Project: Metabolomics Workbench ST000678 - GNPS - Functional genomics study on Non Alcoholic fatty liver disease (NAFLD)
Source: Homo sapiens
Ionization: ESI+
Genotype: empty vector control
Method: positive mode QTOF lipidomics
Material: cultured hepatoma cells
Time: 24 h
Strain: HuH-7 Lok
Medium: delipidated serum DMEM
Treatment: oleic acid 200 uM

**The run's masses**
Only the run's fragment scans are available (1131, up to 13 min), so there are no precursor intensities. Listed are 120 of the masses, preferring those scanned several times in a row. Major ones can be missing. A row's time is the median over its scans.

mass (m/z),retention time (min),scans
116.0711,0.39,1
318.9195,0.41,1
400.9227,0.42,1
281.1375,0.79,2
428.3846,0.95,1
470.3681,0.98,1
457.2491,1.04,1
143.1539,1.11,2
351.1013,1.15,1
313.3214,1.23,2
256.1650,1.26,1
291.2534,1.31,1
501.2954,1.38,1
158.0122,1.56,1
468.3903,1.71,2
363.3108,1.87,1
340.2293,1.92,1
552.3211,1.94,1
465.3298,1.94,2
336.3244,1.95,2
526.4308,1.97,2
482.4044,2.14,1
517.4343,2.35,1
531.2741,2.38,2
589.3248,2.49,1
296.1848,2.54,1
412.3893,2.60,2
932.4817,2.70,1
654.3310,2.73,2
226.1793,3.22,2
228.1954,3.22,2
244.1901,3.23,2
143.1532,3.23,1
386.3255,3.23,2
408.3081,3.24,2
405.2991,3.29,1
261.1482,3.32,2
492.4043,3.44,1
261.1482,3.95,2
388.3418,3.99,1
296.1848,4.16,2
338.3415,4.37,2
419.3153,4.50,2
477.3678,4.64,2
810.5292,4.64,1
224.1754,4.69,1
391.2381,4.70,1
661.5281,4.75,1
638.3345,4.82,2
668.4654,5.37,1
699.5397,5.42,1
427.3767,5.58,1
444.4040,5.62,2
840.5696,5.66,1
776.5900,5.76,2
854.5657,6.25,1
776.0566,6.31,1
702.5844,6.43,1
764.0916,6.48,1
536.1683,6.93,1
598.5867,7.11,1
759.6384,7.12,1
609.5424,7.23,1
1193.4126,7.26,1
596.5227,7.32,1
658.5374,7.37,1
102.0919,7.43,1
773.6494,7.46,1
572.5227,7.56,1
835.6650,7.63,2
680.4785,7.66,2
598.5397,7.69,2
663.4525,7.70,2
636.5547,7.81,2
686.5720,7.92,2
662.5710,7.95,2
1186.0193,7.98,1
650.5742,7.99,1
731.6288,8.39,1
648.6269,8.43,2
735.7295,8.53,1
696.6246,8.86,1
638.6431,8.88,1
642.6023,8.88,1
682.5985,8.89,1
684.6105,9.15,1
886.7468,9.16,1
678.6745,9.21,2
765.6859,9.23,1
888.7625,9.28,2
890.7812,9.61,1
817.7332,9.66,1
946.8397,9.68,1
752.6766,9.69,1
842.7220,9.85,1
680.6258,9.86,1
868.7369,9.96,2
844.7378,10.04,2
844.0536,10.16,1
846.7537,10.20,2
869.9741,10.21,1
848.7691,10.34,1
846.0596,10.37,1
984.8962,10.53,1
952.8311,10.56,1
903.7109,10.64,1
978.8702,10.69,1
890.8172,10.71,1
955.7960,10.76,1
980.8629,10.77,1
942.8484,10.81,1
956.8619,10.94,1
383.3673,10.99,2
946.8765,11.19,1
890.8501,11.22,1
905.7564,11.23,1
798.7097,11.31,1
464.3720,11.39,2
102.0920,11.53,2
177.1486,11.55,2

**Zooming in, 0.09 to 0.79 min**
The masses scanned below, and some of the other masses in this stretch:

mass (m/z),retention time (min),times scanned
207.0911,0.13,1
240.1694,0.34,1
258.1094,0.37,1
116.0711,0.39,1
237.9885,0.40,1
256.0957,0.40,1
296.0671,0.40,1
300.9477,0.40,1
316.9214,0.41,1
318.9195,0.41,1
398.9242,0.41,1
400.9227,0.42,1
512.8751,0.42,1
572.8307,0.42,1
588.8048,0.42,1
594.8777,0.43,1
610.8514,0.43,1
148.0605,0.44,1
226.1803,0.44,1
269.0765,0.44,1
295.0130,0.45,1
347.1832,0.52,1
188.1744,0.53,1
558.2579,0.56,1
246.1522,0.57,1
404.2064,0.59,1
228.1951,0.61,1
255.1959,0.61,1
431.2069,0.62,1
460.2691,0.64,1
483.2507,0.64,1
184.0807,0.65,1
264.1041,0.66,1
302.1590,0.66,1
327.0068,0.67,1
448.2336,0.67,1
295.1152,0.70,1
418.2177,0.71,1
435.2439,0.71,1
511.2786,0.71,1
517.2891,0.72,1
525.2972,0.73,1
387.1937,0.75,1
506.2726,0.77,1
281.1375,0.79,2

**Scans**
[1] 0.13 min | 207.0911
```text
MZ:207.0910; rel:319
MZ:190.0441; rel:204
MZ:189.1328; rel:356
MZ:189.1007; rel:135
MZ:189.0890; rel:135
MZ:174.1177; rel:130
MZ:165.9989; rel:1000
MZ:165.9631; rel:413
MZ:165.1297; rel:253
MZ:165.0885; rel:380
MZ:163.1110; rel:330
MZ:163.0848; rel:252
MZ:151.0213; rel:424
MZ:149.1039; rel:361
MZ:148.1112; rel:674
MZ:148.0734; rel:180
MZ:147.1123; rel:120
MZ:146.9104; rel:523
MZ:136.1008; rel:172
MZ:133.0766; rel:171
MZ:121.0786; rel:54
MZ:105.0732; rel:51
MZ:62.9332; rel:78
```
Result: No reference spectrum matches. No confident formula. By mass alone: 147.1123 C6H15N2O2+.

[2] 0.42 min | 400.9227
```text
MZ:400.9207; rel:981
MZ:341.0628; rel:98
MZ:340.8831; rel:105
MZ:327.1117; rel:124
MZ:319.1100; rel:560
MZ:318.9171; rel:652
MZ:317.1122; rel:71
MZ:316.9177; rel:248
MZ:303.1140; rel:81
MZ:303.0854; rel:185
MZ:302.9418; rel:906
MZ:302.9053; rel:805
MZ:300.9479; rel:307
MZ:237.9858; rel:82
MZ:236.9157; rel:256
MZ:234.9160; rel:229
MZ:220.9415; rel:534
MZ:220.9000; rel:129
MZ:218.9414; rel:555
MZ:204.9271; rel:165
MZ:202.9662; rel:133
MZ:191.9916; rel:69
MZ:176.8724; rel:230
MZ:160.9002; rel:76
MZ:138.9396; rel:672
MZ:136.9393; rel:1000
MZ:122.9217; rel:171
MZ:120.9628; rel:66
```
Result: Reads as inorganic or metal-containing ion. Confidence 0.80.

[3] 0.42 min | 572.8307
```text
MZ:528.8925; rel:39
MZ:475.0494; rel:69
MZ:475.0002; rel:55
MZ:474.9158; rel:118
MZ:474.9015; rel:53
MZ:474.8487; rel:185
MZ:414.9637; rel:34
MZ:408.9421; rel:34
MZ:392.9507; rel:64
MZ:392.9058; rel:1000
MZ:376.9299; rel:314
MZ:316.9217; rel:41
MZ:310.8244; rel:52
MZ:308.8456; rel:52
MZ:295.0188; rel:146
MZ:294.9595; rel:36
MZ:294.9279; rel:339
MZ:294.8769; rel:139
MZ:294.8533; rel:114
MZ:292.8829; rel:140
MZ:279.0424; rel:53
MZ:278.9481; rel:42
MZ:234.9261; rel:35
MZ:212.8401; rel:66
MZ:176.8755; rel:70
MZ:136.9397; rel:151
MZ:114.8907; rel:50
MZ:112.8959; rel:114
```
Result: Reads as inorganic or metal-containing ion. Confidence 0.65.

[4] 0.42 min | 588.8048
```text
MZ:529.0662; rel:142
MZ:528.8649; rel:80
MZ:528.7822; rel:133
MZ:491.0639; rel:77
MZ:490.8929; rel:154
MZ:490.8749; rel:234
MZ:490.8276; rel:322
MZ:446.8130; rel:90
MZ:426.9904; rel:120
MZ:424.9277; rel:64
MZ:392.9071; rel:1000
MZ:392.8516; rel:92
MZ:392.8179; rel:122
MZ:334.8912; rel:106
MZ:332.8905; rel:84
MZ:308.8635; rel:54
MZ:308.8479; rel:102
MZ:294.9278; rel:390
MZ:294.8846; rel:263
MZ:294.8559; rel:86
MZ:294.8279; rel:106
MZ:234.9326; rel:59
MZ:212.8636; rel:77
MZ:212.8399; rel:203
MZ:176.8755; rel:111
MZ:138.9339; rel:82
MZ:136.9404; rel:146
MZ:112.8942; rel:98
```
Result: Reads as inorganic or metal-containing ion. Confidence 0.65.

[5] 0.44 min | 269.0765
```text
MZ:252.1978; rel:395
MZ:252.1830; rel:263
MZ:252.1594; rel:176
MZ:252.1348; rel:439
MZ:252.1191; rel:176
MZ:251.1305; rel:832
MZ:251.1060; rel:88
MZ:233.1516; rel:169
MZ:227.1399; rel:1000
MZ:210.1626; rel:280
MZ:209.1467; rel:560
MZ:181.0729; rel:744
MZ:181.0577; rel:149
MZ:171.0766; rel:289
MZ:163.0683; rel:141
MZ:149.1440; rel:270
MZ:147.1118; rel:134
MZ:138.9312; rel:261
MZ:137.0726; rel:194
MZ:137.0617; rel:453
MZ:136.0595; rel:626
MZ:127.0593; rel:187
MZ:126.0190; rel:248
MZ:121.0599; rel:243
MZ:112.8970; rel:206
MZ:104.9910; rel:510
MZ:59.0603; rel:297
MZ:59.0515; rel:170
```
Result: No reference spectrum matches. No confident formula. By mass alone: 126.0190 C5H4NO3+, 59.0603 C2H7N2+.

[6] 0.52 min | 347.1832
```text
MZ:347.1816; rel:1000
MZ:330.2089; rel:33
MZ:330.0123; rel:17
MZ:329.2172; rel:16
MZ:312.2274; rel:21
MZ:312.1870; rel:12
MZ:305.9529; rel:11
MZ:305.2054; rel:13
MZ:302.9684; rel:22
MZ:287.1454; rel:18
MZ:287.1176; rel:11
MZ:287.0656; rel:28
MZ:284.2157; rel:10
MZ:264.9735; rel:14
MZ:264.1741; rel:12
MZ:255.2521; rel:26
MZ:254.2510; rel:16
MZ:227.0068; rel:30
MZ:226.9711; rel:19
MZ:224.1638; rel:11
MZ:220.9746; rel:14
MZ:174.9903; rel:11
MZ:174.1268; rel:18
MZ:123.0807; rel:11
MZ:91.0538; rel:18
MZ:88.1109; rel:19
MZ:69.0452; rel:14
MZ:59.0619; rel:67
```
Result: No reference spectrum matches. No confident formula. By mass alone: 174.1268 C12H16N+, 123.0807 C8H11O+, 91.0538 C7H7+, 69.0452 C3H5N2+.

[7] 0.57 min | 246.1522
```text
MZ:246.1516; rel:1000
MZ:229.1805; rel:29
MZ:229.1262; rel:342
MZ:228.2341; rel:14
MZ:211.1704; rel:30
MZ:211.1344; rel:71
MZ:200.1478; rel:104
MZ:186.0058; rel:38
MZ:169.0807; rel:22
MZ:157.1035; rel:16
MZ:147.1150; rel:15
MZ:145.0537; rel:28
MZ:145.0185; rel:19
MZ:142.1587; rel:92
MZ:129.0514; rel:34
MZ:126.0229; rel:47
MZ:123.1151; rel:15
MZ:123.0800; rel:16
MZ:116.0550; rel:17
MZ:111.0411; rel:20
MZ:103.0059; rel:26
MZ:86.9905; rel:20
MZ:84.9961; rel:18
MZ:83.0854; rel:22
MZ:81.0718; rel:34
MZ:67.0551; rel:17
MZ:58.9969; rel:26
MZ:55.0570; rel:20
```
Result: Tentatively 2-octyl-1,3-thiazolidine-4-carboxylic acid, CCCCCCCCC1NC(C(=O)O)CS1 (C12H23NO2S, [M+H]+). Confidence 0.64.
Fragment ions: 246.1516 = C12H24NO2S+ (precursor); 229.1262 = C12H21O2S+ (NH3 lost); 157.1035 = C9H17S+ (C3H7NO2 lost); 142.1587 = C9H20N+; 123.0800 = C8H11O+; 86.9905 = C3H3OS+; 83.0854 = C6H11+
Structure candidates for C12H23NO2S [M+H]+, most likely first: 2-octyl-1,3-thiazolidine-4-carboxylic acid, CCCCCCCCC1NC(C(=O)O)CS1, p=0.64; other, p=0.36

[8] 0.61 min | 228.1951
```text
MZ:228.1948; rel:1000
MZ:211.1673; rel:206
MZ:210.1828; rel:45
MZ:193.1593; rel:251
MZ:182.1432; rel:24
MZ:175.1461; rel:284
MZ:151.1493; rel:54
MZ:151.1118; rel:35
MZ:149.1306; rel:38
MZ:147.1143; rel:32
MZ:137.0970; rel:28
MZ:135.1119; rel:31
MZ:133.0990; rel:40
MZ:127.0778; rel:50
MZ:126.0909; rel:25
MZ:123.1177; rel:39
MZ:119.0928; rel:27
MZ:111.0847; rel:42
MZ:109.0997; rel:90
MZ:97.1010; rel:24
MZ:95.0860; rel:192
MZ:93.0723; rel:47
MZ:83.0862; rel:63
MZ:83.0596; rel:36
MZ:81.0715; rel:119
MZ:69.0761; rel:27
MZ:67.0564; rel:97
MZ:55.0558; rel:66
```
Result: Ion formula C13H26NO2+; adduct and structure open. A better scan would help confirm this.

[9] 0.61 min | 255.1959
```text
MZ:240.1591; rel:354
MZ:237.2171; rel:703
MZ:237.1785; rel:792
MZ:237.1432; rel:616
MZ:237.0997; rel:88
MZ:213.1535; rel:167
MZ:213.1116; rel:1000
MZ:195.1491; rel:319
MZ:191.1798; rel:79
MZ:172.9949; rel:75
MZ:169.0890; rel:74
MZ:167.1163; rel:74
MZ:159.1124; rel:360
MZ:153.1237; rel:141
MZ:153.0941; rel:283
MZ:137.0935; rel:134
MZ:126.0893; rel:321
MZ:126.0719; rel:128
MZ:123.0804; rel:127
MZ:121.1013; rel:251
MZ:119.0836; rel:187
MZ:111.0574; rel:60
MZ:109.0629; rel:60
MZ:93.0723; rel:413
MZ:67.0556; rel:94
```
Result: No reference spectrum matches. No confident formula. By mass alone: 123.0804 C8H11O+, 121.1013 C9H13+.

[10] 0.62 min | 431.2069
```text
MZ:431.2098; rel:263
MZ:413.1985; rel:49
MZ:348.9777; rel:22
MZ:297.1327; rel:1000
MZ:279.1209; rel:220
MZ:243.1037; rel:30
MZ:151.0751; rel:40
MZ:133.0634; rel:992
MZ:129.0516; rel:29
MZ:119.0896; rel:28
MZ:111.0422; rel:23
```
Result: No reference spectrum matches. Candidate ion formulas, none certain: C22H28FN4O4+, score 0.10.

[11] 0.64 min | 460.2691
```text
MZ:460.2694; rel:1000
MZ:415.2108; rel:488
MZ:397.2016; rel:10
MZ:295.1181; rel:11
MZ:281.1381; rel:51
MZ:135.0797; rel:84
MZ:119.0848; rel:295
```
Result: Tentative composition C26H38NO6+. Confidence 0.59.
Fragment ions: 460.2694 = C26H38NO6+ (precursor); 415.2108 = C24H31O6+ (C2H7N lost); 281.1381 = C15H21O5+; 135.0797 = C9H11O+; 119.0848 = C9H11+

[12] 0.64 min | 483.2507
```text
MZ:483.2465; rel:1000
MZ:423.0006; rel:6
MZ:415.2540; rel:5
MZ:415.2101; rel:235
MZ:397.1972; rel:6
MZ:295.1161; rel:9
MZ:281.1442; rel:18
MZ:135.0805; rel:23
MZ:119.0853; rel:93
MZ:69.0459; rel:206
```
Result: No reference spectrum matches. No confident formula. By mass alone: 135.0805 C9H11O+, 119.0853 C9H11+.

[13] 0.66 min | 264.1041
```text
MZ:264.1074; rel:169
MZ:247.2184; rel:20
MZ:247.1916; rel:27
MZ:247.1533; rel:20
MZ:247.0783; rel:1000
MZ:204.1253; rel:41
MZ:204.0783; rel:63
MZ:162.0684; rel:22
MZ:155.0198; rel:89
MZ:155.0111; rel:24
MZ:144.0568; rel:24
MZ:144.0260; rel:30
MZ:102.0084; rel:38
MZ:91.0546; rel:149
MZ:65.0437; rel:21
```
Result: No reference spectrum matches. Candidate ion formulas, none certain: C14H18NO2S+, score 0.49. Neutral losses: NH3 to 247.0783. By mass alone: 91.0546 C7H7+.

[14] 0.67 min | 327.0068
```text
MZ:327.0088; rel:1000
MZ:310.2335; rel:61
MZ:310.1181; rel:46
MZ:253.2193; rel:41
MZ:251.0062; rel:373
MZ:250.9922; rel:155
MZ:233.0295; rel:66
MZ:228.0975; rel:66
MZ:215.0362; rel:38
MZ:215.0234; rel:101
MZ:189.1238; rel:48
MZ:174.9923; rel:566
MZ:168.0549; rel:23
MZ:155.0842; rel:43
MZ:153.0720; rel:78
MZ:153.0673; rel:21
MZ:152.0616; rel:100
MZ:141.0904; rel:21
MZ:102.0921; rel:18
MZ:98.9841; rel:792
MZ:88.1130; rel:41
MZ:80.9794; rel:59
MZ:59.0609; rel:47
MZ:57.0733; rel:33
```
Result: Ion formula C9H19Cl3O4P+; adduct and structure open.

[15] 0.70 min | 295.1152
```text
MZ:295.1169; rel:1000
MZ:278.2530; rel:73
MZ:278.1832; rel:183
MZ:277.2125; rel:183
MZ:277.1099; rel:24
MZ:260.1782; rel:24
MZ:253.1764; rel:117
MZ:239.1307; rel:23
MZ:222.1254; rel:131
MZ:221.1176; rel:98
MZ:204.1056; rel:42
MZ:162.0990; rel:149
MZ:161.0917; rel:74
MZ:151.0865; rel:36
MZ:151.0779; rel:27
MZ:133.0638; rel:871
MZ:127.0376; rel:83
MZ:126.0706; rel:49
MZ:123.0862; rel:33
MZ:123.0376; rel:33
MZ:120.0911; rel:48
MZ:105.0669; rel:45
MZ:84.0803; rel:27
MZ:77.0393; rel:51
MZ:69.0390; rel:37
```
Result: Tentative composition C15H19O6+. A better scan would help confirm this. Confidence 0.69.
Fragment ions: 295.1169 = C15H19O6+ (precursor); 222.1254 = C13H18O3+•; 221.1176 = C13H17O3+ (C2H2O3 lost); 133.0638 = C9H9O+; 77.0393 = C6H5+

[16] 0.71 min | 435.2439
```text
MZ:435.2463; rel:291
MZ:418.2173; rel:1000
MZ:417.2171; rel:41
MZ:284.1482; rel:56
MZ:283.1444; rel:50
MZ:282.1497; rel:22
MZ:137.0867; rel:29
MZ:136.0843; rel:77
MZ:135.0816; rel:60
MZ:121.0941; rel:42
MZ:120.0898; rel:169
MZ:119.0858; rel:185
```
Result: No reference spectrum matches. No confident formula. Neutral losses: NH3 to 418.2173. By mass alone: 119.0858 C9H11+.

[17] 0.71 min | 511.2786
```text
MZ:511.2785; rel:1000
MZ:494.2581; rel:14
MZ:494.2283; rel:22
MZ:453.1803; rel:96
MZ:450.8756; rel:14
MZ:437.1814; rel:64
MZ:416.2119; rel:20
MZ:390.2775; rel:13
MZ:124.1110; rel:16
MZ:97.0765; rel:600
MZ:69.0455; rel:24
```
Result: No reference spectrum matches. Candidate ion formulas, none certain: C29H39N2O6+, score 0.14. By mass alone: 97.0765 C5H9N2+.

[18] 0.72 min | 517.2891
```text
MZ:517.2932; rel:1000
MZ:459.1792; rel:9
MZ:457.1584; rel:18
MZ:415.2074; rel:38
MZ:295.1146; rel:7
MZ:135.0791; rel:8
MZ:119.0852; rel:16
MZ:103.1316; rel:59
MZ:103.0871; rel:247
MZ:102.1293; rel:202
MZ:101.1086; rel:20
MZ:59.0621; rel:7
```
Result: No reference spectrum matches. No confident formula. By mass alone: 119.0852 C9H11+, 103.0871 C4H11N2O+.

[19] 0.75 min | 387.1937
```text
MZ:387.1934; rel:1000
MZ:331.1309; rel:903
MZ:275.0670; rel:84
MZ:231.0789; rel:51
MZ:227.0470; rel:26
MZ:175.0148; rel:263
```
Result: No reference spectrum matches. Candidate ion formulas, none certain: C19H32O6P+, score 0.10. Neutral losses: C4H8 to 331.1309.

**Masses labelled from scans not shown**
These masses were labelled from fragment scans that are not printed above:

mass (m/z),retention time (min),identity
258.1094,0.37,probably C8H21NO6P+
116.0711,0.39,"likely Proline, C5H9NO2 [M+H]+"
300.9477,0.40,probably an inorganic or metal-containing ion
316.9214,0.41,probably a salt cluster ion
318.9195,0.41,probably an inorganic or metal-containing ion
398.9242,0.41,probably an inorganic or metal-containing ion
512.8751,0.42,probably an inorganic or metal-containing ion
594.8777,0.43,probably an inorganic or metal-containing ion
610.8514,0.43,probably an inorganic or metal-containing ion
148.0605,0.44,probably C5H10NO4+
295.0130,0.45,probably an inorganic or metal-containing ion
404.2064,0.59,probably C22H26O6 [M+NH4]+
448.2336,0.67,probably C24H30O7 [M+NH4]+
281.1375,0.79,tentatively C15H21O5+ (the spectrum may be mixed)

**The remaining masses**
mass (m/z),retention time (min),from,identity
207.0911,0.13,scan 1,not assigned
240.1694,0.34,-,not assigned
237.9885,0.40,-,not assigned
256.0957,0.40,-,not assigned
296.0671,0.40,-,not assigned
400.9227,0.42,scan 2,probably an inorganic or metal-containing ion
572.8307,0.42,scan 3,probably an inorganic or metal-containing ion
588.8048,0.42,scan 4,probably an inorganic or metal-containing ion
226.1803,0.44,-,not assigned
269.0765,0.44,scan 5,not assigned
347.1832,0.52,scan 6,not assigned
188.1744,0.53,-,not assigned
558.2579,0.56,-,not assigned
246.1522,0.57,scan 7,"tentatively 2-octyl-1,3-thiazolidine-4-carboxylic acid, C12H23NO2S [M+H]+"
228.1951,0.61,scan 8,probably C13H26NO2+
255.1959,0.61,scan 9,not assigned
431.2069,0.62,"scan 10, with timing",probably [M+H]+ of the molecule that gives 448.2336 (C24H30O7)
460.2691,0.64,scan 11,tentatively C26H38NO6+
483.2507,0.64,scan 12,not assigned
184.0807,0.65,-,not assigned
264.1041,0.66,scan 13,not assigned
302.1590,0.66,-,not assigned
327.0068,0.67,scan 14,probably C9H19Cl3O4P+
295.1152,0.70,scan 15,tentatively C15H19O6+
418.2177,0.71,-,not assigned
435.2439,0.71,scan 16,not assigned
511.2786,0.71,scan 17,not assigned
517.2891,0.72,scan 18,not assigned
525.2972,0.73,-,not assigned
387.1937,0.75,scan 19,not assigned
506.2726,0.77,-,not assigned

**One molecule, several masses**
- At 0.67 min, 2 masses probably come from one molecule, C24H30O7: 448.2336 [M+NH4]+ and 431.2069 [M+H]+.